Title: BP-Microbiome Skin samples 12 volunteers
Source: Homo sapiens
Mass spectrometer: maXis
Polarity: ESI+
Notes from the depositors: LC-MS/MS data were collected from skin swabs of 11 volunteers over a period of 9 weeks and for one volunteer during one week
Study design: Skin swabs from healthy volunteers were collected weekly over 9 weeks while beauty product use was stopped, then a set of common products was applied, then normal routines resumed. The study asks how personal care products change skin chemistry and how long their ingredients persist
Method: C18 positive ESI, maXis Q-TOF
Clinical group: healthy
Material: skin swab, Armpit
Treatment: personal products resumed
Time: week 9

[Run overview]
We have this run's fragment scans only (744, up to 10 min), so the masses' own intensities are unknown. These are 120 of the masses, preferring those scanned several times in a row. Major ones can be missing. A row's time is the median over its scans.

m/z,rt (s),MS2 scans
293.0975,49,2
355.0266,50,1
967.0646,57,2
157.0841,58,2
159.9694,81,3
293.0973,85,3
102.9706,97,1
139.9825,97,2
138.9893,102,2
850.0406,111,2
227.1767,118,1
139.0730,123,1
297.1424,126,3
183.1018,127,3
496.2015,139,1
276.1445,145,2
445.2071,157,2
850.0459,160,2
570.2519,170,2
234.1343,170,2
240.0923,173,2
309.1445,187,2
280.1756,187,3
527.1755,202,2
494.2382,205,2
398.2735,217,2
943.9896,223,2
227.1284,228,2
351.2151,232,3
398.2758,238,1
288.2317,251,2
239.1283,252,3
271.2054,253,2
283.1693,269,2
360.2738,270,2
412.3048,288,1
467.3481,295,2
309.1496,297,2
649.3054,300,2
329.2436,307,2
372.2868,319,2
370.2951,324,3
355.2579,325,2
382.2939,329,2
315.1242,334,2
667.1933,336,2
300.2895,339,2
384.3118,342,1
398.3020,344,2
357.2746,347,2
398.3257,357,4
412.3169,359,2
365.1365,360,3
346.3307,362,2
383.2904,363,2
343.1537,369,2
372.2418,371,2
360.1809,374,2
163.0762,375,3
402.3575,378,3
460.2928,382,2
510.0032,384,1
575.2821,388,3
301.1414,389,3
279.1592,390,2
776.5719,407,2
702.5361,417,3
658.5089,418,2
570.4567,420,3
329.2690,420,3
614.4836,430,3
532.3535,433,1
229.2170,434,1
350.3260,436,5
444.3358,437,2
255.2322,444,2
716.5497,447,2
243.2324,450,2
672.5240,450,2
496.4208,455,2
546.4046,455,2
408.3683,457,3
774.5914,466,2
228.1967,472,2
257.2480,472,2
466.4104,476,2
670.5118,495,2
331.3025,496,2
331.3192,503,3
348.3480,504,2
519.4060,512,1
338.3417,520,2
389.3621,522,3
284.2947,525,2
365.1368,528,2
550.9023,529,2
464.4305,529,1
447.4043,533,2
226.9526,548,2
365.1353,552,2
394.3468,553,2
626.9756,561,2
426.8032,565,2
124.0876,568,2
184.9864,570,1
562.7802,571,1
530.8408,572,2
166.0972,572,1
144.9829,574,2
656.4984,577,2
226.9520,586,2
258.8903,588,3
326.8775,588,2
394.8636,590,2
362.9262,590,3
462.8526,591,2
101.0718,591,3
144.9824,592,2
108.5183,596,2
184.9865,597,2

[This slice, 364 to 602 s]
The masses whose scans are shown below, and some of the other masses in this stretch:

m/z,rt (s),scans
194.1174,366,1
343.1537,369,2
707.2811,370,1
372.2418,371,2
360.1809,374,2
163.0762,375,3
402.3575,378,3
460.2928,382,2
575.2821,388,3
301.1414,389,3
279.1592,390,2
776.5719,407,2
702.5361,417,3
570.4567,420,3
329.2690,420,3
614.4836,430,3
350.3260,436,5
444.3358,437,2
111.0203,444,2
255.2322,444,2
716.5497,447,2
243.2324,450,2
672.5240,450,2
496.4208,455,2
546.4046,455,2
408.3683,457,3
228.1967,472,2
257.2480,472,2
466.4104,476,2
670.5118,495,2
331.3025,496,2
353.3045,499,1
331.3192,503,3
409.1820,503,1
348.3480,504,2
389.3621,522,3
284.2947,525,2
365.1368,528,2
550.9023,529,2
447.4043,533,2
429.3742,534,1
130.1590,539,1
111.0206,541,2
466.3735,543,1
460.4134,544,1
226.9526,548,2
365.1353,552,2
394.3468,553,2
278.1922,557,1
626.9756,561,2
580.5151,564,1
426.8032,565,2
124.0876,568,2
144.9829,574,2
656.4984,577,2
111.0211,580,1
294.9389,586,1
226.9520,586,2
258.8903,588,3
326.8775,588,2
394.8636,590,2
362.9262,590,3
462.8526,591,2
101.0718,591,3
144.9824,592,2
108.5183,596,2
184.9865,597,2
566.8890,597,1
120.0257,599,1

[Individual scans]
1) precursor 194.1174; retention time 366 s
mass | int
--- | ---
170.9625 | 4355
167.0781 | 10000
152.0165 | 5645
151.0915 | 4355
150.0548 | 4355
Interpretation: Tentative composition C11H16NO2+. Some main peaks are unassigned, so the spectrum may be mixed.

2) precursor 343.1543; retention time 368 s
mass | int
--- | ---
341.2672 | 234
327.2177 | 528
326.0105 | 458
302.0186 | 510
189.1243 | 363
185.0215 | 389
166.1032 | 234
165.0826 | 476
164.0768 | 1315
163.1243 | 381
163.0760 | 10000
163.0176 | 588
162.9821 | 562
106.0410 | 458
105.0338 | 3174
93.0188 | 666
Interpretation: [M+H]+ of C20H22O5; best candidate, uncertain: Di(propylene glycol) dibenzoate, CC(COCC(C)OC(=O)c1ccccc1)OC(=O)c1ccccc1. Confidence 0.59.
Ranked candidates for C20H22O5 [M+H]+:
- Di(propylene glycol) dibenzoate, CC(COCC(C)OC(=O)c1ccccc1)OC(=O)c1ccccc1 (0.59)
- 2-(2-benzoyloxypropoxy)propyl benzoate, CC(COC(=O)c1ccccc1)OCC(C)OC(=O)c1ccccc1 (0.11)
- 3-(3-benzoyloxypropoxy)propyl benzoate, O=C(OCCCOCCCOC(=O)c1ccccc1)c1ccccc1 (0.10)
- 2-(1-benzoyloxypropan-2-yloxy)propyl benzoate, CC(COC(=O)c1ccccc1)OC(C)COC(=O)c1ccccc1 (0.09)
- none of these (0.11)
Peak assignments:
- 163.0760: C10H11O2+ (loss of C10H12O3)
- 105.0338: C7H5O+
- 93.0188: C2H5O4+

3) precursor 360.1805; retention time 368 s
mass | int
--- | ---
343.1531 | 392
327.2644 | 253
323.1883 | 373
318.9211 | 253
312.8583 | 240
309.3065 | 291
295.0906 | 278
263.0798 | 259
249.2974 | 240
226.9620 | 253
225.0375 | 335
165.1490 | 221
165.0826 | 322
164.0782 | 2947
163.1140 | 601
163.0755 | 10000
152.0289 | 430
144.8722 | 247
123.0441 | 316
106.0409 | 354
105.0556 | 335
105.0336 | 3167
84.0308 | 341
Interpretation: The ion is C20H26NO5+. This scan alone may not settle the call. Confidence 0.92.
Peak assignments:
- 163.0755: C10H11O2+ (loss of C10H15NO3)
- 105.0336: C7H5O+

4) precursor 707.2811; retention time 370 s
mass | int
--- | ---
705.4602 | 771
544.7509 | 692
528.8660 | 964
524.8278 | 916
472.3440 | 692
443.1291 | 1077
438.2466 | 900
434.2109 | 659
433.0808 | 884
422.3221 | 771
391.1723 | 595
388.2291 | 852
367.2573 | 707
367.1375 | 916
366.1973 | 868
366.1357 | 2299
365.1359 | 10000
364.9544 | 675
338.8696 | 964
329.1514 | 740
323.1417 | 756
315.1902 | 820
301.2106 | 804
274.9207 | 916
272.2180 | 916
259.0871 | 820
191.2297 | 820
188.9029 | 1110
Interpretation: Elutes with scan 2, and together they fit one molecule, C20H22O5, as [M+H]+ there and [2M+Na]+ here. [2M+Na]+ of C20H22O5; best candidate, uncertain: Di(propylene glycol) dibenzoate, CC(COCC(C)OC(=O)c1ccccc1)OC(=O)c1ccccc1. This ion alone may not settle the call. Confidence 0.57.
Peak assignments:
- 315.1902: C18H28NaO3+

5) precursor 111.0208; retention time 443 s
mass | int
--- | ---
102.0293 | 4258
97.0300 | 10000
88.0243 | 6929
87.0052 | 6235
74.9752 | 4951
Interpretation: Tentative composition C2H8O3P+. This scan alone may not settle the call. Some main peaks are unassigned, so the spectrum may be mixed.

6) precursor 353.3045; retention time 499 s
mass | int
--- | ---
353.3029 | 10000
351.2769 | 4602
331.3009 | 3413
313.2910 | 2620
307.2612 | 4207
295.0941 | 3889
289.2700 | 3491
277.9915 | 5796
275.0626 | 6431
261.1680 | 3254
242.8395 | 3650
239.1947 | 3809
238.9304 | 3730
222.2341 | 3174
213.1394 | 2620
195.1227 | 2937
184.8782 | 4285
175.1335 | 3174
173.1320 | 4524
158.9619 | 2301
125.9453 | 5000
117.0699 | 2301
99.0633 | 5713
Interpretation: Tentative composition C20H42NaO3+. This ion alone may not settle the call. Some main peaks are unassigned, so the spectrum may be mixed.

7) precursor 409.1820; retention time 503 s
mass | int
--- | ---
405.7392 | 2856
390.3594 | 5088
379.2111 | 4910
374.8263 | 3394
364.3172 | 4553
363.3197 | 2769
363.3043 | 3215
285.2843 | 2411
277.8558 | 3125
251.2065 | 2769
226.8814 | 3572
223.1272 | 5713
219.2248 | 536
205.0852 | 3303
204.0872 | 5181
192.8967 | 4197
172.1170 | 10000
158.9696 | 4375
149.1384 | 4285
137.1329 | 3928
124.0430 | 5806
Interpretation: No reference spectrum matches. Formula: undetermined. Small ions: 149.1384 C5H17N4O+, 137.1329 C10H17+.

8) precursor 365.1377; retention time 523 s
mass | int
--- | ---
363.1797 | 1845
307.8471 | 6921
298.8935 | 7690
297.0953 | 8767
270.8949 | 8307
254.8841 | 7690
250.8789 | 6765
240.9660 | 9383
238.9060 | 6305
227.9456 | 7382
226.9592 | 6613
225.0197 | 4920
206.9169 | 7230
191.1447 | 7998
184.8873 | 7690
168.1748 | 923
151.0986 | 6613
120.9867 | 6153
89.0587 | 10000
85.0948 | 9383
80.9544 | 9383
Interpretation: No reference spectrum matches. Formula: undetermined. Small ions: 168.1748 C11H22N+, 89.0587 C4H9O2+.

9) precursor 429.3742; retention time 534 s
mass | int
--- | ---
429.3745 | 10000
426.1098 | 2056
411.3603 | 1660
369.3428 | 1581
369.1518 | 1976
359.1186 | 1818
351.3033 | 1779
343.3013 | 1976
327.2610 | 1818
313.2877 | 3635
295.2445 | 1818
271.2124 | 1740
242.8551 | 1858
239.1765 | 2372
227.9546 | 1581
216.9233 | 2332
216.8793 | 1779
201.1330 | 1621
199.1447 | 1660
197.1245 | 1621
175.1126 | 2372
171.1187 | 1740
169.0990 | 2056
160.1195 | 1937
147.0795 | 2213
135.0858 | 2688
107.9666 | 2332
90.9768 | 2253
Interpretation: Tentative composition C29H49O2+. Some main peaks are unassigned, so the spectrum may be mixed.

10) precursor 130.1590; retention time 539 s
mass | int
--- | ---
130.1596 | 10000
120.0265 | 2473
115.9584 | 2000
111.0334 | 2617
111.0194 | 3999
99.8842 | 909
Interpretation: The ion is C8H20N+. Some main peaks are unassigned, so the spectrum may be mixed.

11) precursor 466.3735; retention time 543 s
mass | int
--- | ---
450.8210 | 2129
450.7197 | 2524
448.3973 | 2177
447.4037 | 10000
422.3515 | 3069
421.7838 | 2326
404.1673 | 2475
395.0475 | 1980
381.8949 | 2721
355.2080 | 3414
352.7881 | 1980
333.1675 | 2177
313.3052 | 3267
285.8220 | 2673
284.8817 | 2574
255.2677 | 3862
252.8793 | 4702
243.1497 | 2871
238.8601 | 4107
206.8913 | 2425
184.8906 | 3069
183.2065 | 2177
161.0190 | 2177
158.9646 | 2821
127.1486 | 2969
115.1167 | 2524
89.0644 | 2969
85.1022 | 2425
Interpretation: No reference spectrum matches. Formula: undetermined. Small ions: 127.1486 C9H19+, 85.1022 C6H13+.

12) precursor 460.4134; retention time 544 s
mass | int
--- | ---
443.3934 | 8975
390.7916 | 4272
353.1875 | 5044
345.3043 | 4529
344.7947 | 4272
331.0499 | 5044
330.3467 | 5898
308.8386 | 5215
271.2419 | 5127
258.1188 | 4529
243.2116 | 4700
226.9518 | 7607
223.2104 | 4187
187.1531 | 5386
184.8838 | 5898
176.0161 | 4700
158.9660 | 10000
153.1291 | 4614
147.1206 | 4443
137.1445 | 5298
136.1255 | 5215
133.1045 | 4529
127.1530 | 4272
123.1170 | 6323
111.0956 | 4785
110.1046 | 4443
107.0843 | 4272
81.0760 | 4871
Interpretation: The ion is C30H54NO2+. This scan alone may not settle the call. Some main peaks are unassigned, so the spectrum may be mixed.

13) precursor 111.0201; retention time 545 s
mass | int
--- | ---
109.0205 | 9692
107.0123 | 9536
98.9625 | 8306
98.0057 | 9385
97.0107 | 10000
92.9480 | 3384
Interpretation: Tentative composition C2H8O3P+. This scan alone may not settle the call. Some main peaks are unassigned, so the spectrum may be mixed.

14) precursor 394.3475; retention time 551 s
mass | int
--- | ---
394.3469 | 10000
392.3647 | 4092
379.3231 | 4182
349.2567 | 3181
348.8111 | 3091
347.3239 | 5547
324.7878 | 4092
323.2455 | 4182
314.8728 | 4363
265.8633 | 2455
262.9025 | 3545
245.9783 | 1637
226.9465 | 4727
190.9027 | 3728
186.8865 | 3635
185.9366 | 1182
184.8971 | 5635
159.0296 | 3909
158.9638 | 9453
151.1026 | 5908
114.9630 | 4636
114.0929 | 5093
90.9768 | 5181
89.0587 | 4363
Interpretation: Tentative composition C28H44N+. This scan alone may not settle the call. Some main peaks are unassigned, so the spectrum may be mixed.

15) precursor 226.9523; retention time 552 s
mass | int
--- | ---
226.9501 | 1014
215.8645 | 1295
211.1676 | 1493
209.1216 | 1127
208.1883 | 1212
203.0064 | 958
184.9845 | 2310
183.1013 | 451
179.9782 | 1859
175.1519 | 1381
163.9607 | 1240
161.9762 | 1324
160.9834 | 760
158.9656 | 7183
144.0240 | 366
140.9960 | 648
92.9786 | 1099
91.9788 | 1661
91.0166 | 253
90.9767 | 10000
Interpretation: Likely salt cluster ion. This scan alone may not settle the call. Confidence 0.77.

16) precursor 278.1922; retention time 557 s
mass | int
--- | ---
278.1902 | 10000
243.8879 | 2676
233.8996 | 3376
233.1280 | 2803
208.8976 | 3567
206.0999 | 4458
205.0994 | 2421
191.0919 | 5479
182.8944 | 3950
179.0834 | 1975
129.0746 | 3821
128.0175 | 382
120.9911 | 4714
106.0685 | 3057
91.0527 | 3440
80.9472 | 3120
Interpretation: The ion is C20H24N+. This scan alone may not settle the call. Some main peaks are unassigned, so the spectrum may be mixed.

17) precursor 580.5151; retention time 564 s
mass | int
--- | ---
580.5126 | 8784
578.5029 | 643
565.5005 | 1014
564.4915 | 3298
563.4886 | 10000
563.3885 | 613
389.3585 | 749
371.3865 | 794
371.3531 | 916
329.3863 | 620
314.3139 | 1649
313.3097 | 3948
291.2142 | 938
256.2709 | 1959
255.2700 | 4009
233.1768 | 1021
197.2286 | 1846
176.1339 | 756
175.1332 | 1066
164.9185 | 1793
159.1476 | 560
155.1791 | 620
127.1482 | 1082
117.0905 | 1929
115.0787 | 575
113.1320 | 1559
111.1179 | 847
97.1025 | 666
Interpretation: C32H70NO7+; most likely C32H66O7 as [M+NH4]+. No structure assigned. Confidence 0.83. Class: Organooxygen compounds.
Ranked candidates for C32H66O7 [M+NH4]+:
- CCCCCCCCCCCCCCOCC(C)OCC(C)OCC(C)OCC(C)OCC(C)OCC(C)O (in silico) (0.21)
- none of these (0.79)
Peak assignments:
- 580.5126: C32H70NO7+ precursor
- 563.4886: C32H67O7+ (loss of NH3)
- 389.3585: C23H49O4+ (loss of C9H21NO3)
- 371.3865: C24H51O2+
- 313.3097: C20H41O2+
- 291.2142: C15H31O5+
- 255.2700: C17H35O+
- 175.1332: C9H19O3+
- 155.1791: C11H23+
- 127.1482: C9H19+
- 117.0905: C6H13O2+
- 113.1320: C8H17+
- 111.1179: C8H15+
- 97.1025: C7H13+

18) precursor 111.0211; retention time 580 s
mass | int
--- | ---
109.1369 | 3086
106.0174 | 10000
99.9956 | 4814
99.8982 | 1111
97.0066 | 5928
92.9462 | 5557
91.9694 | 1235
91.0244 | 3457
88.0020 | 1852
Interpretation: Tentative composition C2H8O3P+. This scan alone may not settle the call. Some main peaks are unassigned, so the spectrum may be mixed.

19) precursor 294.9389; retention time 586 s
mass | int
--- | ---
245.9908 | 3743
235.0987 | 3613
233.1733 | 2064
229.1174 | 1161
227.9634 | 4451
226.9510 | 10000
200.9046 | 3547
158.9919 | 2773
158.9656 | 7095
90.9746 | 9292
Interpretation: Likely salt cluster ion. Confidence 0.97.

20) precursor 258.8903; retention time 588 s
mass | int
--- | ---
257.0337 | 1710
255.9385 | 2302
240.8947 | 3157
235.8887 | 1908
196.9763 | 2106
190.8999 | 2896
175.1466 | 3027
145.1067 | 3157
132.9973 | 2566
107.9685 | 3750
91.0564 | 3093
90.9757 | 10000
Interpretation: Tentative composition C7H3Cl4O2+. This scan alone may not settle the call. Some main peaks are unassigned, so the spectrum may be mixed.

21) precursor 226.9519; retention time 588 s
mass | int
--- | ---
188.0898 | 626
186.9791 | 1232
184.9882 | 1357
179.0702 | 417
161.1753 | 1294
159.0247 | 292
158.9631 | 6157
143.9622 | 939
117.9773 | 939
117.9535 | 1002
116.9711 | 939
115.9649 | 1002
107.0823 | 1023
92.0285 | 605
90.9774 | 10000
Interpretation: Likely salt cluster ion. Confidence 0.80.

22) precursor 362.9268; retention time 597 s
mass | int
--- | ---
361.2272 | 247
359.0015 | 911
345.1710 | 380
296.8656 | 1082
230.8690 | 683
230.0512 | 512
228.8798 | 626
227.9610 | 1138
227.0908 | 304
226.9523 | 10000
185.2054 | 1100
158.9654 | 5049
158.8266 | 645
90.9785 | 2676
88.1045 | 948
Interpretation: Likely salt cluster ion. Confidence 0.80.

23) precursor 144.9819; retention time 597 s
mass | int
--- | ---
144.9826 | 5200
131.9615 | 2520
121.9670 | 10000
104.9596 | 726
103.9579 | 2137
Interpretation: Likely inorganic or metal-containing ion. Confidence 0.80.

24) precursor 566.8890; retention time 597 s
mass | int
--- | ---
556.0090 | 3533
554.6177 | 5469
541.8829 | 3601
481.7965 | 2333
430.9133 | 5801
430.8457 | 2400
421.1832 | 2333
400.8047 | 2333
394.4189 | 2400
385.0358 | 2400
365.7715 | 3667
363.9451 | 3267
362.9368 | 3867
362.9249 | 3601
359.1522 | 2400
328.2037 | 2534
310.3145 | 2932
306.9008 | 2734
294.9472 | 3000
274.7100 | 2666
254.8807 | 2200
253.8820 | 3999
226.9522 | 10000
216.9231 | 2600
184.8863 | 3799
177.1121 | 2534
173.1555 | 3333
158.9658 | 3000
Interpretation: Likely salt cluster ion. This scan alone may not settle the call. Confidence 0.78.

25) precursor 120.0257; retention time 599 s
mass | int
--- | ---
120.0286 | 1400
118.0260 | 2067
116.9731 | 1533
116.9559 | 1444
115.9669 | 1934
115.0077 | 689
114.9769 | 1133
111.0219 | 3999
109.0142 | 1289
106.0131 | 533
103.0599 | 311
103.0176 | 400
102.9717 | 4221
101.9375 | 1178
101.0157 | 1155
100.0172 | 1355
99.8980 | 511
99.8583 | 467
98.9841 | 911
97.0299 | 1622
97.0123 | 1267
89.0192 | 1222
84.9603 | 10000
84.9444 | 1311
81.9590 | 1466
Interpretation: Likely inorganic or metal-containing ion. This scan alone may not settle the call. Confidence 0.78.

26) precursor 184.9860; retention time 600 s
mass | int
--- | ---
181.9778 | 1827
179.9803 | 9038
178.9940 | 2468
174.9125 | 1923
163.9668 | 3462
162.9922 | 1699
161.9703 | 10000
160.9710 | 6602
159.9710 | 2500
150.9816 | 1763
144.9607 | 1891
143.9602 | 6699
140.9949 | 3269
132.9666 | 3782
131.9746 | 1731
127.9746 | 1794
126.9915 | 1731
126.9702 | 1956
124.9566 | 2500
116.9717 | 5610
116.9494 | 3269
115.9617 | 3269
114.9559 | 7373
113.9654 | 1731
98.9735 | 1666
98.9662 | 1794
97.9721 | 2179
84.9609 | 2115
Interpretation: Likely inorganic or metal-containing ion. This scan alone may not settle the call. Confidence 0.78.

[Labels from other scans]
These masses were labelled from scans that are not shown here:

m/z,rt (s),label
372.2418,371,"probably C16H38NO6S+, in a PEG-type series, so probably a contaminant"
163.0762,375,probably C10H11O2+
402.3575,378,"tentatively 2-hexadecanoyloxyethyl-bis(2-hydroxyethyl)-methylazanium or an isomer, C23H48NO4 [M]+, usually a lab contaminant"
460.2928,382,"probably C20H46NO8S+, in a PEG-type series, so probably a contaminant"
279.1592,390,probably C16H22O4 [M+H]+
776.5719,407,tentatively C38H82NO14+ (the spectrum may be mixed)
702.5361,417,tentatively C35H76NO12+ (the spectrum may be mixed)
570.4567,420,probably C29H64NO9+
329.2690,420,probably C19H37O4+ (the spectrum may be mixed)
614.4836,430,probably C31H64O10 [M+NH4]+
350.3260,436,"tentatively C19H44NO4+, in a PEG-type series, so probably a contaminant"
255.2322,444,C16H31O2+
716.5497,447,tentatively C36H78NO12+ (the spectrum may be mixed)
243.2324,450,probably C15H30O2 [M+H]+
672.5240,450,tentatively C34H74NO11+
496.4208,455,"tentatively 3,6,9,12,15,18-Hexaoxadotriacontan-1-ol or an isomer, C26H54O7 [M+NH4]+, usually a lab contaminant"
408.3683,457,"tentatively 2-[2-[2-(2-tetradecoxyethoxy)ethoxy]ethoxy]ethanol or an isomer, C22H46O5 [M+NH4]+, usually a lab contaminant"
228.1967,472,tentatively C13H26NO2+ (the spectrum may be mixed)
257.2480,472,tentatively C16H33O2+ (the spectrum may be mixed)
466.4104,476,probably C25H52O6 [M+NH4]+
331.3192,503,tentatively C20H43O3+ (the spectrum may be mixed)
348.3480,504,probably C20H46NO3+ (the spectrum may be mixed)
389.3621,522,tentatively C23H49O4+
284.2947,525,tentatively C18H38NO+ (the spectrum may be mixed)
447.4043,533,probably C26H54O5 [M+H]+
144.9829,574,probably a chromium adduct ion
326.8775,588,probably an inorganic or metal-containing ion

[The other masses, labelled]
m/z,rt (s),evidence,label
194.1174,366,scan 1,tentatively C11H16NO2+ (the spectrum may be mixed)
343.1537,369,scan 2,"tentatively Di(propylene glycol) dibenzoate, C20H22O5 [M+H]+, usually a lab contaminant"
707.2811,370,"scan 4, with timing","probably [2M+Na]+ of the molecule that gives 343.1537 (tentatively Di(propylene glycol) dibenzoate), usually a lab contaminant"
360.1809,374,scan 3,probably C20H26NO5+
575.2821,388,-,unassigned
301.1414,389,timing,probably [M+Na]+ of the molecule that gives 279.1592 (C16H22O4)
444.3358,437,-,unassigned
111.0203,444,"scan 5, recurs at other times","tentatively C2H8O3P+ (the spectrum may be mixed) (perhaps background, or a peak's tail)"
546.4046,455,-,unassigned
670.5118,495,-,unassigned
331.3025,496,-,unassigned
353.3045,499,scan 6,tentatively C20H42NaO3+ (the spectrum may be mixed)
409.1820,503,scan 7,unassigned
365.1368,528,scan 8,unassigned
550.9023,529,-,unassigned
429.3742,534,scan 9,tentatively C29H49O2+ (the spectrum may be mixed)
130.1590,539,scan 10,probably C8H20N+ (the spectrum may be mixed)
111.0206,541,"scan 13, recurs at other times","tentatively C2H8O3P+ (the spectrum may be mixed) (perhaps background, or a peak's tail)"
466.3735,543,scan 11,unassigned
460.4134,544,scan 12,probably C30H54NO2+ (the spectrum may be mixed)
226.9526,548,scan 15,probably a salt cluster ion
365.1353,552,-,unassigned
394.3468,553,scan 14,tentatively C28H44N+ (the spectrum may be mixed)
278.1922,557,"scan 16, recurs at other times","probably C20H24N+ (the spectrum may be mixed) (perhaps background, or a peak's tail)"
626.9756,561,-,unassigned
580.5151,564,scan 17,probably C32H66O7 [M+NH4]+
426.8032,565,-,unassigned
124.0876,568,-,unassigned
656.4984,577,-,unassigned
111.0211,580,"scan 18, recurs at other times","tentatively C2H8O3P+ (the spectrum may be mixed) (perhaps background, or a peak's tail)"
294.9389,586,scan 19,probably a salt cluster ion
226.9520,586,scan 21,probably a salt cluster ion
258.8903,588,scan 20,tentatively C7H3Cl4O2+ (the spectrum may be mixed)
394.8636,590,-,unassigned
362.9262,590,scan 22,probably a salt cluster ion
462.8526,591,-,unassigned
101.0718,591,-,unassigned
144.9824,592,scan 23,probably an inorganic or metal-containing ion
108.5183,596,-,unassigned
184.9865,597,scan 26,probably an inorganic or metal-containing ion
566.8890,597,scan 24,probably a salt cluster ion
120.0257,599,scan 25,probably an inorganic or metal-containing ion

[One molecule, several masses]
- At 369 s, 2 masses probably come from one molecule, tentatively Di(propylene glycol) dibenzoate (C20H22O5), usually a lab contaminant: 343.1537 [M+H]+ and 707.2811 [2M+Na]+.
- At 390 s, 2 masses probably come from one molecule, C16H22O4: 279.1592 [M+H]+ and 301.1414 [M+Na]+.